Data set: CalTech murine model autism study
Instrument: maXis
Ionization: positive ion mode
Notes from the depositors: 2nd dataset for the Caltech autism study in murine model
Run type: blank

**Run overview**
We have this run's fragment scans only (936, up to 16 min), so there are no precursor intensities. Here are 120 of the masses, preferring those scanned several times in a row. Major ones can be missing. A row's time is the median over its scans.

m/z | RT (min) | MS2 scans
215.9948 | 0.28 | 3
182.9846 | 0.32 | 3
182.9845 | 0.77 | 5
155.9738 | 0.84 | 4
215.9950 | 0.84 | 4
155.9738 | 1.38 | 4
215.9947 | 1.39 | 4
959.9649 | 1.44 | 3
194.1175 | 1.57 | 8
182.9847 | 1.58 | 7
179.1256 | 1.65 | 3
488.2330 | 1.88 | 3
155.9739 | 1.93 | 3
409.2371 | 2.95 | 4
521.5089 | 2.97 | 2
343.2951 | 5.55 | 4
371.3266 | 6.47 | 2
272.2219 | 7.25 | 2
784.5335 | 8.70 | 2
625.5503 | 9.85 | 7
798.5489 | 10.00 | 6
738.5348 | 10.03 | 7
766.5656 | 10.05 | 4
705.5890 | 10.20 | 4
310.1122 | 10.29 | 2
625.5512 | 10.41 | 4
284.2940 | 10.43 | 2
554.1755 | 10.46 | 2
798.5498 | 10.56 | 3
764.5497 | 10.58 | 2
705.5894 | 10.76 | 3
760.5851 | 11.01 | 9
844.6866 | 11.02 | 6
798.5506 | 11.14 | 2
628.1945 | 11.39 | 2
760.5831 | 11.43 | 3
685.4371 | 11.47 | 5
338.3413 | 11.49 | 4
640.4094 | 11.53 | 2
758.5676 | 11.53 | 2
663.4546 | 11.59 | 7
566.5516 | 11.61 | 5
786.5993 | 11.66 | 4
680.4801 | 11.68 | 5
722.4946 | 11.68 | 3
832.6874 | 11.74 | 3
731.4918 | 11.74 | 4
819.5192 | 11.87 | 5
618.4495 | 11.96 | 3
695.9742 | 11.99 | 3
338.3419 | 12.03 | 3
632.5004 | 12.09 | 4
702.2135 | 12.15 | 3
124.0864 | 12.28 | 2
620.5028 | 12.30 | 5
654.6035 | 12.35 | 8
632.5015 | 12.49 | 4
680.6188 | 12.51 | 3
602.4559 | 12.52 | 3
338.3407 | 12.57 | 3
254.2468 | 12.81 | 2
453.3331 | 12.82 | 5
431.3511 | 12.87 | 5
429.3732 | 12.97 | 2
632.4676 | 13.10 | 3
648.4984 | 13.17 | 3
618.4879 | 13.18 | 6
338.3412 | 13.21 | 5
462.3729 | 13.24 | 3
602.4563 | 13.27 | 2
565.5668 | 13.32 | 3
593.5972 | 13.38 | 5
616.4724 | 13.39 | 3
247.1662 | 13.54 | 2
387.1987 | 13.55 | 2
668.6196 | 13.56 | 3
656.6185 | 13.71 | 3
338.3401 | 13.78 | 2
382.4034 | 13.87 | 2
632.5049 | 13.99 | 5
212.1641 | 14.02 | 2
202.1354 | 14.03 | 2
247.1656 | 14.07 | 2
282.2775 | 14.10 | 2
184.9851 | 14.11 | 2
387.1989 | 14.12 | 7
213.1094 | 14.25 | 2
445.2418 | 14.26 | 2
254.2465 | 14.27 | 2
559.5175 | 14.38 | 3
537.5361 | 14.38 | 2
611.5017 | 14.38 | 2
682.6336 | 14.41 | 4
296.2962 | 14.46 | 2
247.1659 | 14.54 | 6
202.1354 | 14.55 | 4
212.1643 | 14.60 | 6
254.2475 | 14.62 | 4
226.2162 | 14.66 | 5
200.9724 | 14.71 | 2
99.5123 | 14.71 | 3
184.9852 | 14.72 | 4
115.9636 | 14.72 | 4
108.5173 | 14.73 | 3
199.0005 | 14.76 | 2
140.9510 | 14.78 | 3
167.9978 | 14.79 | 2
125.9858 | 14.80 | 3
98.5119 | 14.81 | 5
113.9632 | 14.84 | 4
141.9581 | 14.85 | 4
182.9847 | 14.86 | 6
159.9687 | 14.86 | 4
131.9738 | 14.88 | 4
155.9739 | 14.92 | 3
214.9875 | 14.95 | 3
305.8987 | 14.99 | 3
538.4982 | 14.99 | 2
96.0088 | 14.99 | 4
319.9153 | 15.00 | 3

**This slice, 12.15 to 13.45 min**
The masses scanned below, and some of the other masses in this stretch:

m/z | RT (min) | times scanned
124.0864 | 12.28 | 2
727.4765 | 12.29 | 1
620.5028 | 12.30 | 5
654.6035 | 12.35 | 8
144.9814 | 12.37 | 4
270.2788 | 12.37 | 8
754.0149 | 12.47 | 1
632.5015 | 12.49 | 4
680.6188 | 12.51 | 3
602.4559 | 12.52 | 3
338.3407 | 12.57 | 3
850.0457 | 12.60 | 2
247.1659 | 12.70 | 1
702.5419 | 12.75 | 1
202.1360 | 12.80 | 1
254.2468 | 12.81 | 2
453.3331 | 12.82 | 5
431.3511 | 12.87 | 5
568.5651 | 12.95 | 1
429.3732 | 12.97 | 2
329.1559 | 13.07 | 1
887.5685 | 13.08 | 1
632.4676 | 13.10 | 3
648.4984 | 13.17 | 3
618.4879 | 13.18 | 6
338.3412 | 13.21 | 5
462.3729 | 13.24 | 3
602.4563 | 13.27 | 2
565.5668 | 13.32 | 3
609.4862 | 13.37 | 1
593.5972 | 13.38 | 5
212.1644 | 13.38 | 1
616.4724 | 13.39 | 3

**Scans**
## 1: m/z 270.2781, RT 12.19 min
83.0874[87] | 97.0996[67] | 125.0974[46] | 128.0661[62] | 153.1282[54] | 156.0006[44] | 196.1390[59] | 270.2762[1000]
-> Ion formula probably C17H36NO+. This scan alone may not settle the call.

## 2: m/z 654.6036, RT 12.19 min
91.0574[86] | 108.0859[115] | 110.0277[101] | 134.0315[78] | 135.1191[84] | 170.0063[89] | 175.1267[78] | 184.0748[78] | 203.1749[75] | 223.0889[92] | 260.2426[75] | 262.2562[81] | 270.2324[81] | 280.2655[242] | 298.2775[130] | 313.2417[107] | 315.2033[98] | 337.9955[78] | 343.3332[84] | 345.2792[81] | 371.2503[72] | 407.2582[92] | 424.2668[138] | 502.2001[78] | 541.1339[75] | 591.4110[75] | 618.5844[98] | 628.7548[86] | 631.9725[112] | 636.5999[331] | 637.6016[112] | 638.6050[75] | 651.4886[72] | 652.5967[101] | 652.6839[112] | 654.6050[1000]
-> Ion formula probably C40H80NO5+.

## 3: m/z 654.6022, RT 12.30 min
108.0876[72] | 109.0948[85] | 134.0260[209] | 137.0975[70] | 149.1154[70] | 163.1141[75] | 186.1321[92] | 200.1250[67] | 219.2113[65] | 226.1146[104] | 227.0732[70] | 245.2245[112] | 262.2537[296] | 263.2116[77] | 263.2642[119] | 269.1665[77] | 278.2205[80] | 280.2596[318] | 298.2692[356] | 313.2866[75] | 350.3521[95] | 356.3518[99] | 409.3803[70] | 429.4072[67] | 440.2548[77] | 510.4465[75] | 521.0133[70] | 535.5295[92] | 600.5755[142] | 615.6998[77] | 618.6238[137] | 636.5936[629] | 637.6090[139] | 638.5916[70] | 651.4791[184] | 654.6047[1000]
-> Probably Cer 40:1;O4, C40H79NO5, as [M+H]+.

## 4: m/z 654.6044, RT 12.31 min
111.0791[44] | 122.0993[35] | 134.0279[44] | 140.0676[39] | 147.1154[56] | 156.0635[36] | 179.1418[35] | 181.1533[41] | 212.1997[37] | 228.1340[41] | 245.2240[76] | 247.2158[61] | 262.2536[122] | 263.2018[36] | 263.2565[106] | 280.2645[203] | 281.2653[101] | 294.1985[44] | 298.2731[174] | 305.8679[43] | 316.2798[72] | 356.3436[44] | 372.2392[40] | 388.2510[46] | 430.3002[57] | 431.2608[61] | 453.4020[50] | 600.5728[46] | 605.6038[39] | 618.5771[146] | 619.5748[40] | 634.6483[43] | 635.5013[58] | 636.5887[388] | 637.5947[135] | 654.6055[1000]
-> A weak lead: Cer 40:1;O4, C40H79NO5, [M+H]+. Estimated probability 0.57.
Annotated peaks: 111.0791 C7H11O+ | 147.1154 C11H15+ | 179.1418 C12H19O+ | 212.1997 C13H26NO+ | 245.2240 C18H29+ | 262.2536 C18H32N+ | 263.2018 C17H27O2+ | 280.2645 C18H34NO+ | 298.2731 C18H36NO2+ | 600.5728 C40H74NO2+ loss of 3 H2O | 618.5771 C40H76NO3+ loss of 2 H2O | 636.5887 C40H78NO4+ loss of H2O | 654.6055 C40H80NO5+ (precursor)

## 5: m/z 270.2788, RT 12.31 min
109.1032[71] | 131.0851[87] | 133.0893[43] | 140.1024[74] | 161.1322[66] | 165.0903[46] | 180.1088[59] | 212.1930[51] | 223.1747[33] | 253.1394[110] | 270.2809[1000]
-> Ion formula probably C17H36NO+. This scan alone may not settle the call.

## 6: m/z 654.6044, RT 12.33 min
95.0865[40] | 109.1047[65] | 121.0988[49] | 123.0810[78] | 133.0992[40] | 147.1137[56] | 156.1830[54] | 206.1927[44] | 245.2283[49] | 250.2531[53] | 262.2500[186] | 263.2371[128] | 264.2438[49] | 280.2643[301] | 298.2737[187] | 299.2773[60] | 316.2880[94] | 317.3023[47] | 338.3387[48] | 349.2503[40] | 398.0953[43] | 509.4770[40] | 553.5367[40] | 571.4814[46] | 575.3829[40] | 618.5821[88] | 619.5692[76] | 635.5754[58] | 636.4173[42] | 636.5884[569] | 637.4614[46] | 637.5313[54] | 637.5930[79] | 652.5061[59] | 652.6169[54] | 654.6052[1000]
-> A weak lead: Cer 40:1;O4, C40H79NO5, [M+H]+. Estimated probability 0.59.
Annotated peaks: 95.0865 C7H11+ | 123.0810 C8H11O+ | 250.2531 C17H32N+ | 263.2371 C18H31O+ | 280.2643 C18H34NO+ | 298.2737 C18H36NO2+ | 317.3023 C19H41O3+ | 338.3387 C22H44NO+ | 553.5367 C39H69O+ | 618.5821 C40H76NO3+ loss of 2 H2O | 619.5692 C40H75O4+ loss of H2O + NH3 | 636.5884 C40H78NO4+ loss of H2O | 654.6052 C40H80NO5+ (precursor)

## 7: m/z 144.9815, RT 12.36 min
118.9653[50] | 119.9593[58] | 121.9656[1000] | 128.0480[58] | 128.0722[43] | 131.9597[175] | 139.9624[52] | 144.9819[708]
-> Likely inorganic or metal-containing ion. Estimated probability 0.80.

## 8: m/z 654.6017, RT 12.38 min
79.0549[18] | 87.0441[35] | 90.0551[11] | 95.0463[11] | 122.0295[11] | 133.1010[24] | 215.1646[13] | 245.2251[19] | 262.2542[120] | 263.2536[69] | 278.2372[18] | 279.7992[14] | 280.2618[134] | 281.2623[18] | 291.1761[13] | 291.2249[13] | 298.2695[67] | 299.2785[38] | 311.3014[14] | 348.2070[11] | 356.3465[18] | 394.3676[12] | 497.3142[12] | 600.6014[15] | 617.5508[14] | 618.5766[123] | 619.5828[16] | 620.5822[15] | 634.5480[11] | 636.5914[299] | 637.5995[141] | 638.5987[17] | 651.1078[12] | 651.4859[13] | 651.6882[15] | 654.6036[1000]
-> C40H80NO5+; most likely C40H79NO5 as [M+H]+. No structure assigned. Estimated probability 0.95. Likely class: Sphingolipids.
Annotated peaks: 79.0549 C6H7+ | 87.0441 C4H7O2+ | 133.1010 C10H13+ | 215.1646 C12H23O3+ | 245.2251 C18H29+ | 262.2542 C18H32N+ | 280.2618 C18H34NO+ | 618.5766 C40H76NO3+ loss of 2 H2O | 636.5914 C40H78NO4+ loss of H2O | 654.6036 C40H80NO5+ (precursor)

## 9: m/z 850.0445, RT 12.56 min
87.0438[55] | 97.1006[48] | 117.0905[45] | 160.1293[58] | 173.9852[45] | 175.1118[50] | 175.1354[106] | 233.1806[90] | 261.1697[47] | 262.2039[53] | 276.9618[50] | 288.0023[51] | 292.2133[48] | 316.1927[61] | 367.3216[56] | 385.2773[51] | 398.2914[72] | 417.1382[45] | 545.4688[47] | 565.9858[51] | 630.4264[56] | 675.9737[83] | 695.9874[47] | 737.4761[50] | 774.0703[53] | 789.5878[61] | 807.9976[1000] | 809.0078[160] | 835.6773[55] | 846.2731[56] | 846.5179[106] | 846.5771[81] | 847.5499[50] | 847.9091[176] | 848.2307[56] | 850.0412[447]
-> Neutral losses: C3H6 to 807.9976. Formula: undetermined. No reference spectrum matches.

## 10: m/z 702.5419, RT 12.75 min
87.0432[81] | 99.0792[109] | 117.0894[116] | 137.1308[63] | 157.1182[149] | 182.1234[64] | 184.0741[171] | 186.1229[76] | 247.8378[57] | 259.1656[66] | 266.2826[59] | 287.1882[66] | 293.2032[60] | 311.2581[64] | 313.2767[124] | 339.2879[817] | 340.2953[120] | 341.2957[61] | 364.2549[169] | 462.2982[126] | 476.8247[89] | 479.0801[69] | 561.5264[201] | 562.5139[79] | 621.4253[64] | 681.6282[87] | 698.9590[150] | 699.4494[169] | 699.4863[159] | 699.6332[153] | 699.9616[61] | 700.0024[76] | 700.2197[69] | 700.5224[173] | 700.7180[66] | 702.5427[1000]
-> Ion formula probably C39H77NO7P+. Estimated probability 0.81. Likely class: Glycerophospholipids.
Annotated peaks: 87.0432 C4H7O2+ | 99.0792 C6H11O+ | 117.0894 C6H13O2+ | 266.2826 C18H36N+ | 311.2581 C19H35O3+ | 339.2879 C21H39O3+ | 462.2982 C23H45NO6P+ | 561.5264 C37H69O3+ loss of C2H8NO4P | 702.5427 C39H77NO7P+ (precursor)

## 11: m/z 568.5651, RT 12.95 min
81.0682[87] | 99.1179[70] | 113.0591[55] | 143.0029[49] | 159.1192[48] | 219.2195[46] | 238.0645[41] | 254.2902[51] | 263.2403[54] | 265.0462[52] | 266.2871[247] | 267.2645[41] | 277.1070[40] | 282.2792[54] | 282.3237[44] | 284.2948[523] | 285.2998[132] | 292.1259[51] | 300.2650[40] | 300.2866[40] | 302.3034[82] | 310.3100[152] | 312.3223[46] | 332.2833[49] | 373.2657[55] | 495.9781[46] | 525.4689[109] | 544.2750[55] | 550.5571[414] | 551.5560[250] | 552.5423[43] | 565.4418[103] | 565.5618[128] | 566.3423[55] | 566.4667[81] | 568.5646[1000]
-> Probably Cer 36:0;O2, C36H73NO3, as [M+H]+.

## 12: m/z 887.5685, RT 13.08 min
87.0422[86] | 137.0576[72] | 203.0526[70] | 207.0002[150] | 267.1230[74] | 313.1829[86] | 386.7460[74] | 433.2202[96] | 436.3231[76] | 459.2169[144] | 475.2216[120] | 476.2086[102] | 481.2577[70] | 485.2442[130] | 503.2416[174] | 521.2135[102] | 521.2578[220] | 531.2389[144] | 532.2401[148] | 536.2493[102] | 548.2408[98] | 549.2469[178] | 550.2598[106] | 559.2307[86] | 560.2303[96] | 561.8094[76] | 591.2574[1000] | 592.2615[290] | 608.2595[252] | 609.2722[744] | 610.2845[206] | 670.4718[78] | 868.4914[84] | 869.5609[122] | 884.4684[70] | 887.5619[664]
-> Ion formula probably C55H75N4O6+. Estimated probability 0.64. Likely class: Tetrapyrroles and derivatives.
Structure candidates for C55H74N4O6 [M+H]+, most likely first: Bacteriochlorophyll B, CC=C1c2cc3[nH]c4c(c3C)C(=O)C(C(=O)OC)c4c3nc(cc4[nH]c(cc(n2)C1C)c(C(C)=O)c4C)C(C)C3CCC(=O)OCC=C(C)CCCC(C)CCCC(C)CCCC(C)C, p=0.20 | C=Cc1c2[nH]c(c1C)C=C1NC(=C3c4[nH]c(c(C)c4C(=O)C3C(=O)OC)C=c3[nH]c(c(C=O)c3CC)=C2)C(CCC(=O)OCC=C(C)CCCC(C)CCCC(C)CCCC(C)C)C1C, p=0.05 | C=Cc1c(=CO)c2cc3nc(c4c5nc(cc6[nH]c(cc1[nH]2)c(C)c6CC)=C(C)C5=C(O)C4C(=O)OC)C(CCC(=O)OCC=C(C)CCCC(C)CCCC(C)CCCC(C)C)C3C, p=0.03 | other, p=0.72
Annotated peaks: 436.3231 C29H42NO2+ | 475.2216 C28H31N2O5+ | 521.2135 C31H29N4O4+ | 521.2578 C32H33N4O3+ | 531.2389 C33H31N4O3+ | 532.2401 C30H34N3O6+ | 536.2493 C33H34N3O4+ | 548.2408 C35H34NO5+ | 549.2469 C33H33N4O4+ | 550.2598 C35H36NO5+ | 559.2307 C34H31N4O4+ | 591.2574 C35H35N4O5+ | 609.2722 C35H37N4O6+ | 670.4718 C46H60N3O+ | 869.5609 C55H73N4O5+ loss of H2O | 887.5619 C55H75N4O6+ (precursor)

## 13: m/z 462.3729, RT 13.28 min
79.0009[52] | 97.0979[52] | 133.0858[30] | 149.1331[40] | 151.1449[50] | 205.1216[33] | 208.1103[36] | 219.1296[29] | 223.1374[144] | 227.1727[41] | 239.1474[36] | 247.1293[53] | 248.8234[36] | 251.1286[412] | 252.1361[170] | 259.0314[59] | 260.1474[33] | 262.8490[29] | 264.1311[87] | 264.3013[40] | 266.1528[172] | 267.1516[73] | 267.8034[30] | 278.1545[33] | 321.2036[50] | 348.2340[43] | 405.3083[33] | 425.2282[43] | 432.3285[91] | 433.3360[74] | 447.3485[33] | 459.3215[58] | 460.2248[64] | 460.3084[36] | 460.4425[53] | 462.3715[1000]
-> Tentative formulas, best first: C32H48NO+ 0.40. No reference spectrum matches.

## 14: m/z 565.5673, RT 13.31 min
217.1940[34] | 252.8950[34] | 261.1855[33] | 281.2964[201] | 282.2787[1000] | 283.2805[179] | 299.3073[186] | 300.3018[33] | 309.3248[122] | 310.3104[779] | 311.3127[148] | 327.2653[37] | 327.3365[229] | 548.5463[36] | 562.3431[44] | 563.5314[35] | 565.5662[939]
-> Tentatively N-[2-(hexadecanoylamino)ethyl]octadecanamide, CCCCCCCCCCCCCCCCCC(=O)NCCNC(=O)CCCCCCCCCCCCCCC or a related isomer (C36H72N2O2, [M+H]+). Estimated probability 0.54.
Annotated peaks: 281.2964 C18H37N2+ | 282.2787 C18H36NO+ | 299.3073 C18H39N2O+ | 309.3248 C20H41N2+ | 310.3104 C20H40NO+ | 327.3365 C20H43N2O+ | 565.5662 C36H73N2O2+ (precursor)

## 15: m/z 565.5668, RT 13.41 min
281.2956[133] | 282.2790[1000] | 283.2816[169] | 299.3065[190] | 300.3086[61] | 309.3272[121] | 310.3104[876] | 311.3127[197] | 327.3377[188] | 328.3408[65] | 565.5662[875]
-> Tentatively N-[2-(hexadecanoylamino)ethyl]octadecanamide, CCCCCCCCCCCCCCCCCC(=O)NCCNC(=O)CCCCCCCCCCCCCCC or a related isomer (C36H72N2O2, [M+H]+). Estimated probability 0.56. Likely class: Fatty Acyls.
Annotated peaks: 281.2956 C18H37N2+ | 282.2790 C18H36NO+ | 299.3065 C18H39N2O+ | 309.3272 C20H41N2+ | 310.3104 C20H40NO+ | 327.3377 C20H43N2O+ | 565.5662 C36H73N2O2+ (precursor)

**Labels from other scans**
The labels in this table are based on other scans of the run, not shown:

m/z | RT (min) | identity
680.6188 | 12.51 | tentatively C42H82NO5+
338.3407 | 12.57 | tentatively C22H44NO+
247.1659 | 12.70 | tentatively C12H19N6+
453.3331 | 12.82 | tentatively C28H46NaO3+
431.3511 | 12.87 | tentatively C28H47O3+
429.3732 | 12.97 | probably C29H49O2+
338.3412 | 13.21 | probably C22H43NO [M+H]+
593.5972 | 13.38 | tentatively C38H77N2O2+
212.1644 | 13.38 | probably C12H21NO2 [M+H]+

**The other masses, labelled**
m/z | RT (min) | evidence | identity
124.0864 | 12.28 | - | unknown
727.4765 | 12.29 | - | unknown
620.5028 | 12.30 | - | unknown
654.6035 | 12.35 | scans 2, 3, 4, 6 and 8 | likely Cer 40:1;O4, C40H79NO5 [M+H]+
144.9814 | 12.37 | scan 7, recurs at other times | probably an inorganic or metal-containing ion (perhaps background, or a peak's tail)
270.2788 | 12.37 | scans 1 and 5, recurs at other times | tentatively C17H36NO+ (perhaps background, or a peak's tail)
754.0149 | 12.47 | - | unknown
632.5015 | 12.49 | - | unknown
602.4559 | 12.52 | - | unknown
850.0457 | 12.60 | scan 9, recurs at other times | unknown (perhaps background, or a peak's tail)
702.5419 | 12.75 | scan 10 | tentatively C39H77NO7P+
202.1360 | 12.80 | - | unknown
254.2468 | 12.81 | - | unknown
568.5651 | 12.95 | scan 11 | likely Cer 36:0;O2, C36H73NO3 [M+H]+
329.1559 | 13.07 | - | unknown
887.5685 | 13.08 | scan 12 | tentatively C55H75N4O6+
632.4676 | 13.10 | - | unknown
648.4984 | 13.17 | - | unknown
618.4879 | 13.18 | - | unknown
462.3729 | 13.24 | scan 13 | unknown
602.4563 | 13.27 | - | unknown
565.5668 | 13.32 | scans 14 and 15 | tentatively N-[2-(hexadecanoylamino)ethyl]octadecanamide or an isomer, C36H72N2O2 [M+H]+, usually a lab contaminant
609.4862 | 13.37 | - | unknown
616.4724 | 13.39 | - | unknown